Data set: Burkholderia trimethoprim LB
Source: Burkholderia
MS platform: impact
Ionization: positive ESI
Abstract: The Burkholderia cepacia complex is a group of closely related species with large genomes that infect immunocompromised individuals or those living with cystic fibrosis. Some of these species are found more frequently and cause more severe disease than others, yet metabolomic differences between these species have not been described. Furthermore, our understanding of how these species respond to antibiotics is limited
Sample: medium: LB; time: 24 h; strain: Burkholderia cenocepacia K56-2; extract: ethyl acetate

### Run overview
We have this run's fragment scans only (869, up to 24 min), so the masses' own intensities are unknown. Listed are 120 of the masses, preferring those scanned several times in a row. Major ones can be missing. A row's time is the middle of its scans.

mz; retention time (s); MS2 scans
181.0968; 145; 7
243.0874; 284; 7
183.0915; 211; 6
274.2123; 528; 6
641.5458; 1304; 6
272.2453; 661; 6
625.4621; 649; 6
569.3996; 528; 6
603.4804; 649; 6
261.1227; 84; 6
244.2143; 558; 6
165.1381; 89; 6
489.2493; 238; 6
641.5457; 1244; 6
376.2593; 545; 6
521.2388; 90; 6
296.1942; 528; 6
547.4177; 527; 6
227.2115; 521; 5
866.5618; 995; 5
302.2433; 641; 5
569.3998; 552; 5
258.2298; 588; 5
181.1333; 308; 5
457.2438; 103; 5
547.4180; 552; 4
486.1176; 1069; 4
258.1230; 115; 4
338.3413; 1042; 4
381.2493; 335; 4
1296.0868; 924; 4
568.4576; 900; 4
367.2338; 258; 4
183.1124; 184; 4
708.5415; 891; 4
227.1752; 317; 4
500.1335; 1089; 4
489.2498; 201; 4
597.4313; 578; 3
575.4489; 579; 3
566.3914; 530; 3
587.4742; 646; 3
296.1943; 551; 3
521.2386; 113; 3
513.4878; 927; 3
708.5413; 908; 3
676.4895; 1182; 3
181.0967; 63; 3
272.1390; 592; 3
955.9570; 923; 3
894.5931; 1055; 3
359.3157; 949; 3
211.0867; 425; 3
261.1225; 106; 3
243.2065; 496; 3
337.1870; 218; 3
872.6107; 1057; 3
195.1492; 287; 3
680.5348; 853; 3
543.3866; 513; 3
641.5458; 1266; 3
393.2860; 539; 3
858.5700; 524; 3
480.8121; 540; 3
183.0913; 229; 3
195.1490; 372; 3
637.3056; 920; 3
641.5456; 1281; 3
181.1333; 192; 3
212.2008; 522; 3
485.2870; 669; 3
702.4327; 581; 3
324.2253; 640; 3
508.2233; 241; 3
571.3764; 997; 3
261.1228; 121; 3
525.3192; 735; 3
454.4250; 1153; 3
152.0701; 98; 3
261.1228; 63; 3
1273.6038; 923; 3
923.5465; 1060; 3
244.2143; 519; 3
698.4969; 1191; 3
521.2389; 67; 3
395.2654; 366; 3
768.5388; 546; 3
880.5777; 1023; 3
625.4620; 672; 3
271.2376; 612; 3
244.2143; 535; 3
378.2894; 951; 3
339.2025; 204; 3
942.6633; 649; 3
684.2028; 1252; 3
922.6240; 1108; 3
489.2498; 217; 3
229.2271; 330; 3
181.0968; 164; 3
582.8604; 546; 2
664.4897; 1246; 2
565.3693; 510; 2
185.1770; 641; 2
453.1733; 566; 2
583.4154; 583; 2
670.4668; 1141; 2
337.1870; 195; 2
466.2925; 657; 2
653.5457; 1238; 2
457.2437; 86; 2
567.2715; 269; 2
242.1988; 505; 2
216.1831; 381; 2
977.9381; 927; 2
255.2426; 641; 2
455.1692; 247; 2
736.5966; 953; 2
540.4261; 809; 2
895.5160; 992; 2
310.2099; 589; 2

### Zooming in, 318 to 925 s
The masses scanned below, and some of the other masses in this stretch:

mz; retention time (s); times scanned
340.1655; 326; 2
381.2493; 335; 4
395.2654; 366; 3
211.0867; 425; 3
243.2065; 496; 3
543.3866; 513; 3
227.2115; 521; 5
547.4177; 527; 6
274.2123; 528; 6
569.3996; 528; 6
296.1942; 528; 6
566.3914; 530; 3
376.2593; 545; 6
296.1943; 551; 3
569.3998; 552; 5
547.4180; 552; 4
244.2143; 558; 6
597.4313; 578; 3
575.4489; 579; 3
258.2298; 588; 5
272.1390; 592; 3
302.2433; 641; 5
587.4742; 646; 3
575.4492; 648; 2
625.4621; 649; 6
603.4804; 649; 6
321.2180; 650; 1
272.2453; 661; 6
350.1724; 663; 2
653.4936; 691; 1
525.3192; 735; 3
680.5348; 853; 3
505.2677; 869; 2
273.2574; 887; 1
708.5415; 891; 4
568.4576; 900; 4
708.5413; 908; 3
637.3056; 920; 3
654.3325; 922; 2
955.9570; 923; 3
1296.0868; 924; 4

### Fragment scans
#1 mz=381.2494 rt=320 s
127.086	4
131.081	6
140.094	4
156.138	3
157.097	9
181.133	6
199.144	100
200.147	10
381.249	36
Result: Tentative composition C19H33N4O4+. Confidence 0.66.
Fragment ions: 127.086 C6H11N2O+; 131.081 C5H11N2O2+; 157.097 C7H13N2O2+; 181.133 C10H17N2O+; 199.144 C10H19N2O2+; 381.249 C19H33N4O4+ precursor

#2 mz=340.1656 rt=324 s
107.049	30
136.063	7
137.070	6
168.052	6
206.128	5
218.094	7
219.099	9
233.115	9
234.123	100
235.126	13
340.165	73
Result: Likely formula C19H21N3O3 ([M+H]+, ion C19H22N3O3+). Confidence 0.82.
Fragment ions: 107.049 C7H7O+; 137.070 C7H9N2O+; 206.128 C11H16N3O+; 234.123 C12H16N3O2+; 340.165 C19H22N3O3+ precursor

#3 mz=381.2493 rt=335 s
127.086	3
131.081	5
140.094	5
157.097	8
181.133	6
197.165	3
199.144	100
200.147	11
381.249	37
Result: Tentative composition C19H33N4O4+. Confidence 0.66.
Fragment ions: 131.081 C5H11N2O2+; 157.097 C7H13N2O2+; 181.133 C10H17N2O+; 199.144 C10H19N2O2+; 381.249 C19H33N4O4+ precursor

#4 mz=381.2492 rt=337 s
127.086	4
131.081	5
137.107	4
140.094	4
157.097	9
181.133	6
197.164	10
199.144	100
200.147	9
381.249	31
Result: Tentative composition C19H33N4O4+. Confidence 0.66.
Fragment ions: 127.086 C6H11N2O+; 131.081 C5H11N2O2+; 157.097 C7H13N2O2+; 181.133 C10H17N2O+; 197.164 C11H21N2O+; 199.144 C10H19N2O2+; 381.249 C19H33N4O4+ precursor

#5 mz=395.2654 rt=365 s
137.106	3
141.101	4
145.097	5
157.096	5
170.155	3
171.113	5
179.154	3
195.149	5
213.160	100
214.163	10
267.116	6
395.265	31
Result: Fragments with one fitting formula: 171.113 C8H15N2O2+, 145.097 C6H13N2O2+. Formula candidates: C20H35N4O4+ 0.42. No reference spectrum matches.

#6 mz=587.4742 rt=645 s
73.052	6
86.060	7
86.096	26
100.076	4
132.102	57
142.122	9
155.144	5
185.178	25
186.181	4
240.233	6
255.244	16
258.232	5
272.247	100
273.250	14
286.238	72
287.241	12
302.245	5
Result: Fragments with one fitting formula: 142.122 C8H16NO+, 132.102 C6H14NO2+, 86.096 C5H12N+, 86.060 C4H8NO+. No confident formula. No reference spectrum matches.

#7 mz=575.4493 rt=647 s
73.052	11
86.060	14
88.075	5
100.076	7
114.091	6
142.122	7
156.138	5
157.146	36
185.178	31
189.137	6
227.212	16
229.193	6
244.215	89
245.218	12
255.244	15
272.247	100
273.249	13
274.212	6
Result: Fragments with one fitting formula: 142.122 C8H16NO+, 114.091 C6H12NO+, 100.076 C5H10NO+, 88.075 C4H10NO+, 86.060 C4H8NO+. No confident formula. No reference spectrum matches.

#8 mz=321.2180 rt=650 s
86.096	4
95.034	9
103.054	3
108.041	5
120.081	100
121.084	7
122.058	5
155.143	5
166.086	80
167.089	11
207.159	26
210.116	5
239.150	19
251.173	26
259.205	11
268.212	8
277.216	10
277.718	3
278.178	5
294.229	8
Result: Fragments with one fitting formula: 155.143 C10H19O+, 120.081 C8H10N+, 95.034 C3H3N4+. No confident formula. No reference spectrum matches.

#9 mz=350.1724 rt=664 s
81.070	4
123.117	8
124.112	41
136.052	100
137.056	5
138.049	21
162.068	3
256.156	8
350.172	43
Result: Fragments with one fitting formula: 124.112 C8H14N+, 123.117 C9H15+. No confident formula. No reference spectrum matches.

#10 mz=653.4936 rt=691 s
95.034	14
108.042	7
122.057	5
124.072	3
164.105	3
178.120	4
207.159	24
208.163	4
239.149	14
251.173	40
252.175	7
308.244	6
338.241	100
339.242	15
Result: Formula candidates: C33H69N2O10+ 0.09. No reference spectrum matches.

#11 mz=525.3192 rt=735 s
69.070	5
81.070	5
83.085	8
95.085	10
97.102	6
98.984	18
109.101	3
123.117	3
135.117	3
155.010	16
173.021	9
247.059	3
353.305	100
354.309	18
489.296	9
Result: Likely formula C25H49O9P ([M+H]+, ion C25H50O9P+). Confidence 0.98.
Fragment ions: 69.070 C5H9+; 81.070 C6H9+; 83.085 C6H11+; 95.085 C7H11+; 97.102 C7H13+; 98.984 H4O4P+; 155.010 C3H8O5P+; 173.021 C3H10O6P+; 353.305 C22H41O3+; 489.296 C25H46O7P+ (loss of 2 H2O)

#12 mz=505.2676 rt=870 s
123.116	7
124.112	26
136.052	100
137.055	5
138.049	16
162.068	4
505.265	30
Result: Fragments with one fitting formula: 124.112 C8H14N+, 123.116 C9H15+. No confident formula. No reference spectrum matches.

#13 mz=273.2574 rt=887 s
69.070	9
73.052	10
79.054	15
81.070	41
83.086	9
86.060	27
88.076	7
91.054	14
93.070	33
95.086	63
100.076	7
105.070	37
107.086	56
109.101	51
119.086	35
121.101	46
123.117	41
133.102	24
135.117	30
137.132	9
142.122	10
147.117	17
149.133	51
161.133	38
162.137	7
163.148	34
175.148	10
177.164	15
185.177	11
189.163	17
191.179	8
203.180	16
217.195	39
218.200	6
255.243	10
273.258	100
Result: Mass differences fit C4H8 to 217.195. Fragments with one fitting formula: 163.148 C12H19+, 161.133 C12H17+, 149.133 C11H17+, 147.117 C11H15+, 137.132 C10H17+, 123.117 C9H15+, 121.101 C9H13+, 119.086 C9H11+, 109.101 C8H13+, 107.086 C8H11+, 105.070 C8H9+, 95.086 C7H11+, 93.070 C7H9+, 91.054 C7H7+, 83.086 C6H11+, 81.070 C6H9+, 79.054 C6H7+, 69.070 C5H9+. No confident formula. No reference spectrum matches.

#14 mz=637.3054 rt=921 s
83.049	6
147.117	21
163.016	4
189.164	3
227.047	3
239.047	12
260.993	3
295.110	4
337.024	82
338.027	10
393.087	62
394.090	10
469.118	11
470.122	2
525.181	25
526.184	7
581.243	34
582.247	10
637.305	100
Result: Tentative composition C33H51O8P2+. Confidence 0.58.
Fragment ions: 83.049 C5H7O+; 147.117 C11H15+; 163.016 C5H8O4P+; 239.047 C11H12O4P+; 295.110 C15H20O4P+; 393.087 C15H23O8P2+; 469.118 C21H27O8P2+; 525.181 C25H35O8P2+; 581.243 C29H43O8P2+ (loss of C4H8); 637.305 C33H51O8P2+ precursor
Structure candidates for C33H50O8P2 [M+H]+, most likely first: CC(C)(C)c1ccc(OP2(=O)OCC3(CO2)COP(=O)(Oc2ccc(C(C)(C)C)cc2C(C)(C)C)OC3)c(C(C)(C)C)c1, p=0.47; not listed, p=0.53

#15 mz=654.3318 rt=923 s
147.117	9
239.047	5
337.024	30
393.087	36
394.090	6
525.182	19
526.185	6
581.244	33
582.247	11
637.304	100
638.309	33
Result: [M+NH4]+ of C33H50O8P2; best candidate, uncertain: CC(C)(C)c1ccc(OP2(=O)OCC3(CO2)COP(=O)(Oc2ccc(C(C)(C)C)cc2C(C)(C)C)OC3)c(C(C)(C)C)c1. This scan alone may not settle the call. Confidence 0.57.
Fragment ions: 147.117 C11H15+; 239.047 C11H12O4P+; 393.087 C15H23O8P2+; 581.244 C29H43O8P2+ (loss of C4H11N); 637.304 C33H51O8P2+ (loss of NH3)
Structure candidates for C33H50O8P2 [M+NH4]+, most likely first: CC(C)(C)c1ccc(OP2(=O)OCC3(CO2)COP(=O)(Oc2ccc(C(C)(C)C)cc2C(C)(C)C)OC3)c(C(C)(C)C)c1, p=0.57; not listed, p=0.43

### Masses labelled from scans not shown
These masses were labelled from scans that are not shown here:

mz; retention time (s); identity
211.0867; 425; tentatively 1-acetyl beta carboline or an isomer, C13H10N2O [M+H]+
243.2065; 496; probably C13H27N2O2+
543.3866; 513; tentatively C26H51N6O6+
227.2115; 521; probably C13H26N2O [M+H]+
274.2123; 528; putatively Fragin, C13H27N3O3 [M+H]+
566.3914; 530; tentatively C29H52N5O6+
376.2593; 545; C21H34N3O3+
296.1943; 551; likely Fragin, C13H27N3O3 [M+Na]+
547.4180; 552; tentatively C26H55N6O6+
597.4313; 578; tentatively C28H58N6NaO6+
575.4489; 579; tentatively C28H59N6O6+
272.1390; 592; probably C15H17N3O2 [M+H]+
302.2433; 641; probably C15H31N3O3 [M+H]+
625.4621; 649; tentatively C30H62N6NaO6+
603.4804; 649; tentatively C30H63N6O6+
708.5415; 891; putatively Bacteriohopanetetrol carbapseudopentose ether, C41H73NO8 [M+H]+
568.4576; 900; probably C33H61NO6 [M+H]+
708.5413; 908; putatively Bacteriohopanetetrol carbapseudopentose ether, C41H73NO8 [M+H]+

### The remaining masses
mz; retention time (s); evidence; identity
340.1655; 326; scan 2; probably C19H21N3O3 [M+H]+
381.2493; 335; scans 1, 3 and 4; tentatively C19H33N4O4+
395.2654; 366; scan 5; unknown
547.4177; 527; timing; probably [2M+H]+ of the molecule that gives 274.2123 (putatively Fragin)
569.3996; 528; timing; probably [2M+Na]+ of the molecule that gives 274.2123 (putatively Fragin)
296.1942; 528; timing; probably [M+Na]+ of the molecule that gives 274.2123 (putatively Fragin)
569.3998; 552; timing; probably [2M+Na]+ of the molecule that gives 296.1943 (likely Fragin)
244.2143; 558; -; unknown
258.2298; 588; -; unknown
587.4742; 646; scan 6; unknown
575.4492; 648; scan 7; unknown
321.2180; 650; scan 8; unknown
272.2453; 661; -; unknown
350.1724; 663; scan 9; unknown
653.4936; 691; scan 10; unknown
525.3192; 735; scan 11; probably C25H49O9P [M+H]+
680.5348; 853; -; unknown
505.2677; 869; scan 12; unknown
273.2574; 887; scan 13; unknown
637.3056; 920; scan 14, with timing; probably [M+H]+ of the molecule that gives 654.3325 (C33H50O8P2), usually a lab contaminant
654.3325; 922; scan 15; tentatively CC(C)(C)c1ccc(OP2(=O)OCC3(CO2)COP(=O)(Oc2ccc(C(C)(C)C)cc2C(C)(C)C)OC3)c(C(C)(C)C)c1, C33H50O8P2 [M+NH4]+, usually a lab contaminant
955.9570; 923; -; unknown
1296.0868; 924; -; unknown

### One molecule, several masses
- At 528 s, 4 masses probably come from one molecule, putatively Fragin (C13H27N3O3): 274.2123 [M+H]+, 296.1942 [M+Na]+, 547.4177 [2M+H]+ and 569.3996 [2M+Na]+.
- At 551 s, 2 masses probably come from one molecule, likely Fragin (C13H27N3O3): 296.1943 [M+Na]+ and 569.3998 [2M+Na]+.
- At 922 s, 2 masses probably come from one molecule, tentatively CC(C)(C)c1ccc(OP2(=O)OCC3(CO2)COP(=O)(Oc2ccc(C(C)(C)C)cc2C(C)(C)C)OC3)c(C(C)(C)C)c1 (C33H50O8P2), usually a lab contaminant: 654.3325 [M+NH4]+ and 637.3056 [M+H]+.